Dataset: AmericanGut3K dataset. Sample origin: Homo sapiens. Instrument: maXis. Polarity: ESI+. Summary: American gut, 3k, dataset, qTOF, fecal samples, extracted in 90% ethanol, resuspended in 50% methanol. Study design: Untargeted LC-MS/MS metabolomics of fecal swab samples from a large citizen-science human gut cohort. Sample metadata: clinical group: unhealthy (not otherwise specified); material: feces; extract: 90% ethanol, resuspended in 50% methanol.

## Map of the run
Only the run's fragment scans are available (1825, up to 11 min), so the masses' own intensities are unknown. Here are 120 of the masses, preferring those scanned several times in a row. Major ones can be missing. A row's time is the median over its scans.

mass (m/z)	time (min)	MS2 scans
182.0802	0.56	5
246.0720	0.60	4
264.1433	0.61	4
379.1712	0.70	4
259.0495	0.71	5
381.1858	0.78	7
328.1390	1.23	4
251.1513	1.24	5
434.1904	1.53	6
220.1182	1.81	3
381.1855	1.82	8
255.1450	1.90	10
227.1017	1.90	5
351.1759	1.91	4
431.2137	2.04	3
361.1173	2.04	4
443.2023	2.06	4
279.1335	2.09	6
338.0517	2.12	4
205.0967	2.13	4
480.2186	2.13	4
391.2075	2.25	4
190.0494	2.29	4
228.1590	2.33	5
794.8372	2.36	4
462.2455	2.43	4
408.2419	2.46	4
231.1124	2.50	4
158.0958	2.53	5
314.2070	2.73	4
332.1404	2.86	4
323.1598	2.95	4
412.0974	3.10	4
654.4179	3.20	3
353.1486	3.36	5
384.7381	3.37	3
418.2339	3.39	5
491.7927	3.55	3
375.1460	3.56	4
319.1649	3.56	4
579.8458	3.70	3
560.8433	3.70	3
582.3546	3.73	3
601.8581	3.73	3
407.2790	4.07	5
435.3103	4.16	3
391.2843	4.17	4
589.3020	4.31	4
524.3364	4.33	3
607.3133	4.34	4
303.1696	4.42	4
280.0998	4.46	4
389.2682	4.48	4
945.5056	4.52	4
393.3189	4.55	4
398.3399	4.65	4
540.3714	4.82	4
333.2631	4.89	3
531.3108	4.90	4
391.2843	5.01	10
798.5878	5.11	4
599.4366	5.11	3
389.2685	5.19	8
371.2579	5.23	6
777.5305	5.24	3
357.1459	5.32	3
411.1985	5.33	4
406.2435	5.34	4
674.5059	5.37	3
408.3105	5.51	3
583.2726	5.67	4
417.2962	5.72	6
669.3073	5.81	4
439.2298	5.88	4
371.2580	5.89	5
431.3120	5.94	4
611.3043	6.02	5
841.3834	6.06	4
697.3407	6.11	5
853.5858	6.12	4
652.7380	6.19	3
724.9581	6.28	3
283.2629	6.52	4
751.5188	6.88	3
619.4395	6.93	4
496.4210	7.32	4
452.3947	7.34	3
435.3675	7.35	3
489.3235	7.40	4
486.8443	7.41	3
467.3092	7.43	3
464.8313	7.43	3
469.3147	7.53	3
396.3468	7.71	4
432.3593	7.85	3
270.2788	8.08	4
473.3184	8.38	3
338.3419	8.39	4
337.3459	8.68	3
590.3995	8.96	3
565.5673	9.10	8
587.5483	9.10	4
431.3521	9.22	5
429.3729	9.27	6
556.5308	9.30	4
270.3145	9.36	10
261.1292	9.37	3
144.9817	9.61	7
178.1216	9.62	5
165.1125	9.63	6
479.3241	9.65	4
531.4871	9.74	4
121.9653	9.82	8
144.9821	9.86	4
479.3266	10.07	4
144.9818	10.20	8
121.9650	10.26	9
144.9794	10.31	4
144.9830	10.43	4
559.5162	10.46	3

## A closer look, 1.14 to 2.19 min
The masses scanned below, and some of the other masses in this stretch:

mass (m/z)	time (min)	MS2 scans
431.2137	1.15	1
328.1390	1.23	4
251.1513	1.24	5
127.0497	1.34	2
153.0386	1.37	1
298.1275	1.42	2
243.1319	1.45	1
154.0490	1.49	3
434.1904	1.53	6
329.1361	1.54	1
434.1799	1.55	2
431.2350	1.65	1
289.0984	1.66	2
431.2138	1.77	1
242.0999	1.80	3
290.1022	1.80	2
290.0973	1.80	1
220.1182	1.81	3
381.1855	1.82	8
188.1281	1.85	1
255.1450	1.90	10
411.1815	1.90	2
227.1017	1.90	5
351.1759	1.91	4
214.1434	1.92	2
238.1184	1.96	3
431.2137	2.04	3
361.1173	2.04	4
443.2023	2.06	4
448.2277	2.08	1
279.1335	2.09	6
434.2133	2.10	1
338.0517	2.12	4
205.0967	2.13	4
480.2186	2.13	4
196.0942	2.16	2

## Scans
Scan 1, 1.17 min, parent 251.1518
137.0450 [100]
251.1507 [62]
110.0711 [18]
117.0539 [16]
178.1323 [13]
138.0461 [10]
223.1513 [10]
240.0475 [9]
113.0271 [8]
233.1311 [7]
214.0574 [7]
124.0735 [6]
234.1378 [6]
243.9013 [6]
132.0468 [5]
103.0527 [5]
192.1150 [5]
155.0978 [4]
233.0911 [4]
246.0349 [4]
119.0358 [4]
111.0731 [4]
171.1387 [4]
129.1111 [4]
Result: C12H19N4O2+; most likely C12H18N4O2 as [M+H]+. No structure assigned. This scan alone may not settle the call. (p = 0.77).
Structure candidates for C12H18N4O2 [M+H]+, most likely first: Cyclo(histidyl-leucyl), CC(C)CC1NC(=O)C(Cc2cnc[nH]2)NC1=O, p=30% | not listed, p=70%
Assigned peaks: 251.1507 precursor | 178.1323 C10H16N3+ (C2H3NO2 lost) | 137.0450 C5H5N4O+ | 119.0358 C5H3N4+ | 110.0711 C5H8N3+

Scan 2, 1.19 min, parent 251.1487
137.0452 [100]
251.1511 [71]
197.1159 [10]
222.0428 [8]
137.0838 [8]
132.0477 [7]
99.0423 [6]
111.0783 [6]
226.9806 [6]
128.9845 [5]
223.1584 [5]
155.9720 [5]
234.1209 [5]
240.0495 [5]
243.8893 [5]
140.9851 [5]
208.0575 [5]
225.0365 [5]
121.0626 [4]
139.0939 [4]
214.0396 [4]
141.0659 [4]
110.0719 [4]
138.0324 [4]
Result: C12H19N4O2+; most likely C12H18N4O2 as [M+H]+. No structure assigned. This scan alone may not settle the call. (p = 0.75).
Structure candidates for C12H18N4O2 [M+H]+, most likely first: Cyclo(histidyl-leucyl), CC(C)CC1NC(=O)C(Cc2cnc[nH]2)NC1=O, p=30% | not listed, p=70%
Assigned peaks: 251.1511 precursor | 141.0659 C6H9N2O2+ | 137.0452 C5H5N4O+

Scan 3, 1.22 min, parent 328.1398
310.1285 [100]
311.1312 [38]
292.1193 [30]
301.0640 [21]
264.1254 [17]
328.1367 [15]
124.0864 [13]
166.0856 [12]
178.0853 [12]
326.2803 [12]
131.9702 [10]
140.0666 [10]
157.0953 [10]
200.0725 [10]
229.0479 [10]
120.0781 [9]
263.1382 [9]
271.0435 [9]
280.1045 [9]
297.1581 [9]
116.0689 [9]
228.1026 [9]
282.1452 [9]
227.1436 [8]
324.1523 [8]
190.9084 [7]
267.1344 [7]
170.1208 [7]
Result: Tentative composition C16H18N5O3+. (p = 0.57).
Assigned peaks: 328.1367 precursor | 310.1285 C16H16N5O2+ (H2O lost) | 292.1193 C16H14N5O+ (2 H2O lost) | 264.1254 C15H14N5+ (CH2O2 + H2O lost) | 228.1026 C14H14NO2+ | 178.0853 C10H12NO2+ | 166.0856 C9H12NO2+ | 124.0864 C6H10N3+

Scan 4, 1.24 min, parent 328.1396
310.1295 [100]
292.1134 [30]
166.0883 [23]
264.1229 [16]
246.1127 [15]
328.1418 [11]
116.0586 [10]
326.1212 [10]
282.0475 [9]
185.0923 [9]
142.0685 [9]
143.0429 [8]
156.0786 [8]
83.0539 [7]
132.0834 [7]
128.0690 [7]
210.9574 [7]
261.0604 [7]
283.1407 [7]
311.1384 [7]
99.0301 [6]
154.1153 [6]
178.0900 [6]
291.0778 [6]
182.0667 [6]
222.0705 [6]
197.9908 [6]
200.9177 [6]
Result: Tentative composition C16H18N5O3+. (p = 0.57).
Assigned peaks: 328.1418 precursor | 310.1295 C16H16N5O2+ (H2O lost) | 264.1229 C15H14N5+ (CH2O2 + H2O lost) | 246.1127 C14H16NO3+ (C2H2N4 lost) | 185.0923 C8H13N2O3+ | 182.0667 C6H8N5O2+

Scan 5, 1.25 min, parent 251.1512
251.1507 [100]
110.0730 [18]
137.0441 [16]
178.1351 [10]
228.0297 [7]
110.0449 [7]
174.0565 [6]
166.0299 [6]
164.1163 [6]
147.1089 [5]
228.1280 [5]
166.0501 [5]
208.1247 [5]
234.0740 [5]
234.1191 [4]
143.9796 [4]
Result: Tentative composition C12H19N4O2+. This scan alone may not settle the call.

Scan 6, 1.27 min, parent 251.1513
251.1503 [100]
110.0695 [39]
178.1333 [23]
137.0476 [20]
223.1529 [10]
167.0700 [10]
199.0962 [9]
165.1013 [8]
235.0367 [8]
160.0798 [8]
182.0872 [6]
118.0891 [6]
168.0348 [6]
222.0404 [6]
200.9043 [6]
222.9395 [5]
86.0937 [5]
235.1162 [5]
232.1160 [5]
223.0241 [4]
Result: Tentative composition C12H19N4O2+. This scan alone may not settle the call.

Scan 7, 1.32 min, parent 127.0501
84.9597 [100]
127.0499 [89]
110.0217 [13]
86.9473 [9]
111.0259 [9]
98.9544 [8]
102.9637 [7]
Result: Tentative composition C5H7N2O2+. This scan alone may not settle the call.

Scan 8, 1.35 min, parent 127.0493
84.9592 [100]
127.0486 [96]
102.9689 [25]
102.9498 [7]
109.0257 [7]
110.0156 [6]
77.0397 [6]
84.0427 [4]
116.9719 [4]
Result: Tentative composition C5H7N2O2+. This scan alone may not settle the call. Much of the strong signal is not assigned to this ion.

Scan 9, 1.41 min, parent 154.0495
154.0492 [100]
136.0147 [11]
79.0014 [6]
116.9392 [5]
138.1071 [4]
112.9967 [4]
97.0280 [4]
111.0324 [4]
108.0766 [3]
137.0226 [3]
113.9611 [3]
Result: Tentative composition C7H8NO3+.

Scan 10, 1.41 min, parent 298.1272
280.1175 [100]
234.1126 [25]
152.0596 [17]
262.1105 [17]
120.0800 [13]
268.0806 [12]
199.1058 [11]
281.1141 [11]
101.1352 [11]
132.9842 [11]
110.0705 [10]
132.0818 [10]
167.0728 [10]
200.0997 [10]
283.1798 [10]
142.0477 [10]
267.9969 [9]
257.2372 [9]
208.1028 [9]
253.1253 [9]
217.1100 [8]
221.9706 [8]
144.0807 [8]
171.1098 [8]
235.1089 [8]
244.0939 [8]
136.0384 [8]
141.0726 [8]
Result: Tentative composition C14H20NO6+. (p = 0.57).
Assigned peaks: 280.1175 C14H18NO5+ (H2O lost) | 268.0806 C12H14NO6+ (C2H6 lost) | 234.1126 C13H16NO3+ (CH2O2 + H2O lost) | 167.0728 C12H9N+• | 144.0807 C10H10N+ | 136.0384 C7H6NO2+ | 120.0800 C8H10N+

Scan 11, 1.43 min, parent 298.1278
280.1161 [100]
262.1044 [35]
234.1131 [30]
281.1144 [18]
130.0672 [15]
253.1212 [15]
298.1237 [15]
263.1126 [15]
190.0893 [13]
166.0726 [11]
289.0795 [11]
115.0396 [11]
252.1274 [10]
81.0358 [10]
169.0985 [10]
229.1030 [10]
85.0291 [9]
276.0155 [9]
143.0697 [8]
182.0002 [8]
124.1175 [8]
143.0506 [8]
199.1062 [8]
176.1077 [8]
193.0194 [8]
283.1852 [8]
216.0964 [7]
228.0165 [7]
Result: C14H20NO6+; most likely C14H19NO6 as [M+H]+. No structure assigned.

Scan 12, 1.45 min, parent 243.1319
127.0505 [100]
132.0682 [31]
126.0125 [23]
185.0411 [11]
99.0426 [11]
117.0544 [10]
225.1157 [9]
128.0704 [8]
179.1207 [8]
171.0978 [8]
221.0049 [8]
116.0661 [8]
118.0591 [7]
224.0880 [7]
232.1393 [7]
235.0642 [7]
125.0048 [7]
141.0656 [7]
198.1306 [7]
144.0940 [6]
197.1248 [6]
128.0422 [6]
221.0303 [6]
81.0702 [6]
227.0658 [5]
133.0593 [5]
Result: Tentative composition C11H19N2O4+. This scan alone may not settle the call. (p = 0.64).
Assigned peaks: 141.0656 C6H9N2O2+ | 133.0593 C4H9N2O3+ | 132.0682 C8H8N2+• | 128.0704 C6H10NO2+ | 127.0505 C5H7N2O2+ | 117.0544 C5H9O3+ | 99.0426 C5H7O2+ | 81.0702 C6H9+

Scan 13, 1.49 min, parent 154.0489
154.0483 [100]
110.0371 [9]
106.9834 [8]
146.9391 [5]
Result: Tentative composition C7H8NO3+.

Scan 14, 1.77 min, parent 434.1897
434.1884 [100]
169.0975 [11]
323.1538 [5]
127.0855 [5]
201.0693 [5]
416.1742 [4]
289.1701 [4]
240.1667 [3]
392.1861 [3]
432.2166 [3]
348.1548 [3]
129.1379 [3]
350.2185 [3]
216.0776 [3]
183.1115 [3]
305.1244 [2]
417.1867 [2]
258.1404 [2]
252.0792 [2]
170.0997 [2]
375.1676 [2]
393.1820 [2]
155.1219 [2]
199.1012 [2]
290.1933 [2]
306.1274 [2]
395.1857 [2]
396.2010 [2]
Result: Small ions: 129.1379 C7H17N2+. Formula: undetermined. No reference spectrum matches.

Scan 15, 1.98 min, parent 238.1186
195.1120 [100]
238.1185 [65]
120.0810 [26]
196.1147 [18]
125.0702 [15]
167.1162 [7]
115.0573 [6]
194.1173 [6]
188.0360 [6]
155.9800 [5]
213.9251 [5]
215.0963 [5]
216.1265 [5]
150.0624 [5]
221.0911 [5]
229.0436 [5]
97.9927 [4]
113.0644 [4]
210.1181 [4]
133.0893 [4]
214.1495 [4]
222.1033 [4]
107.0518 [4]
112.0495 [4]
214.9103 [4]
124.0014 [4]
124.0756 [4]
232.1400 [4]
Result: Precursor loses HNCO to 195.1120. Formula candidates: C11H16N3O3+, score 0.82. Top candidate: [M+H]+ of C11H15N3O3. Under C11H16N3O3+: assigned product ions: 221.0911 C11H13N2O3+, 195.1120 C10H15N2O2+, 125.0702 C6H9N2O+, 120.0810 C8H10N+, 112.0495 C4H6N3O+. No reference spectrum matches.

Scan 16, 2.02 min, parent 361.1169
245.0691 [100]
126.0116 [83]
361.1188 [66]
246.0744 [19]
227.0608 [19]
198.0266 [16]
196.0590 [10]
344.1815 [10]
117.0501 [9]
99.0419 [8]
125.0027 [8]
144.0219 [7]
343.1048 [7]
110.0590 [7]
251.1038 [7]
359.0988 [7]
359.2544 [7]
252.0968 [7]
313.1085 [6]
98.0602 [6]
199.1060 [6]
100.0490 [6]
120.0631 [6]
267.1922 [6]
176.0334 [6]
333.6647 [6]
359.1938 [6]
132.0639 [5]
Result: Formula candidates: C19H16F3N2O2+, score 0.68. Top candidate: [M+H]+ of C19H15F3N2O2. Under C19H16F3N2O2+: assigned product ions: 343.1048 C19H14F3N2O+, 251.1038 C15H14F3+, 245.0691 C16H9N2O+, 196.0590 C7H9F3NO2+, 117.0501 C6H7F2+, 110.0590 C6H8NO+, 99.0419 C3H6F3+, 98.0602 C5H8NO+. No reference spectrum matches.

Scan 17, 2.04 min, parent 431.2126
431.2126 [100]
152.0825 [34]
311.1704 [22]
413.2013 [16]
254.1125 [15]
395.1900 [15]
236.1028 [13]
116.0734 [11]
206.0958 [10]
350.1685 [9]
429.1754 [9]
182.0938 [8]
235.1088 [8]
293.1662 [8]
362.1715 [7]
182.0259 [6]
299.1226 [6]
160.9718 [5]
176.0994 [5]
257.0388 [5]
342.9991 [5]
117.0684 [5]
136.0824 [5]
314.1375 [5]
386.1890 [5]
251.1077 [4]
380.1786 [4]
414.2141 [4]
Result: Precursor loses H2O to 413.2013, 2 H2O to 395.1900, CH3NO to 386.1890. Formula: undetermined. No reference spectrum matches.

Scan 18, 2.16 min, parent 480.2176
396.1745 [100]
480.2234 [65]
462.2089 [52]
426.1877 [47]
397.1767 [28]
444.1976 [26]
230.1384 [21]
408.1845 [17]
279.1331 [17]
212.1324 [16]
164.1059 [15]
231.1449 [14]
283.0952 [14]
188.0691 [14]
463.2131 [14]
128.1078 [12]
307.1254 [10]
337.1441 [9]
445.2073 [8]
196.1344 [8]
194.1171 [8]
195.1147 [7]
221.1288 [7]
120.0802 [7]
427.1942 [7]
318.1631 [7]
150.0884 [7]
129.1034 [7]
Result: Precursor loses H2O to 462.2089, 2 H2O to 444.1976, 3 H2O to 426.1877. Small ions: 128.1078 C7H14NO+, 120.0802 C8H10N+. Formula: undetermined. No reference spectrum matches.

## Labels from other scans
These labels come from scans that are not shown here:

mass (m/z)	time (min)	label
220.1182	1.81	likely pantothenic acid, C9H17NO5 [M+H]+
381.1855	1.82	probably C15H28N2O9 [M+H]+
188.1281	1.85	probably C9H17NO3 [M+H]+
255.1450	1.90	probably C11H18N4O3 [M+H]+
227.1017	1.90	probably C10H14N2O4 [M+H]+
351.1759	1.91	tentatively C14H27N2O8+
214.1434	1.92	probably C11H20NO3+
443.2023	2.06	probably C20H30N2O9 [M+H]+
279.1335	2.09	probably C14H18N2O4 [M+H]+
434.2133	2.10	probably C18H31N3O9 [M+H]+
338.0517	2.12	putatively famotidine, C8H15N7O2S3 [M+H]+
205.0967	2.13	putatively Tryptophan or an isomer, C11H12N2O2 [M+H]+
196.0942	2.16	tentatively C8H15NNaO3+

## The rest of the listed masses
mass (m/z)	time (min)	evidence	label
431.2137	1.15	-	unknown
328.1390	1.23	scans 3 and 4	tentatively C16H18N5O3+
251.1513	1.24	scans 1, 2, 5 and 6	probably C12H18N4O2 [M+H]+
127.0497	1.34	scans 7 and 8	tentatively C5H7N2O2+
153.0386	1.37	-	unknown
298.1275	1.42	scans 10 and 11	probably C14H19NO6 [M+H]+
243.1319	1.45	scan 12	tentatively C11H19N2O4+
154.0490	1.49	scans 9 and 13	tentatively C7H8NO3+
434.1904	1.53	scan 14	unknown
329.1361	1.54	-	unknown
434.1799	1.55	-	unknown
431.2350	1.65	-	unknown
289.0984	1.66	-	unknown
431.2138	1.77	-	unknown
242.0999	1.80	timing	probably [M+Na]+ of the molecule that gives 220.1182 (likely pantothenic acid)
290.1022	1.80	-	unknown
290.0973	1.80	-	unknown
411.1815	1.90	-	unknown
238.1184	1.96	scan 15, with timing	probably [M+H-NH3]+ of the molecule that gives 255.1450 (C11H18N4O3)
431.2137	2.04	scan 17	unknown
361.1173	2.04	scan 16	unknown
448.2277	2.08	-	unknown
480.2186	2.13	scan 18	unknown

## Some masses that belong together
- At 1.81 min, 2 masses probably come from one molecule, likely pantothenic acid (C9H17NO5): 220.1182 [M+H]+ and 242.0999 [M+Na]+.
- At 1.90 min, 2 masses probably come from one molecule, C11H18N4O3: 255.1450 [M+H]+ and 238.1184 [M+H-NH3]+.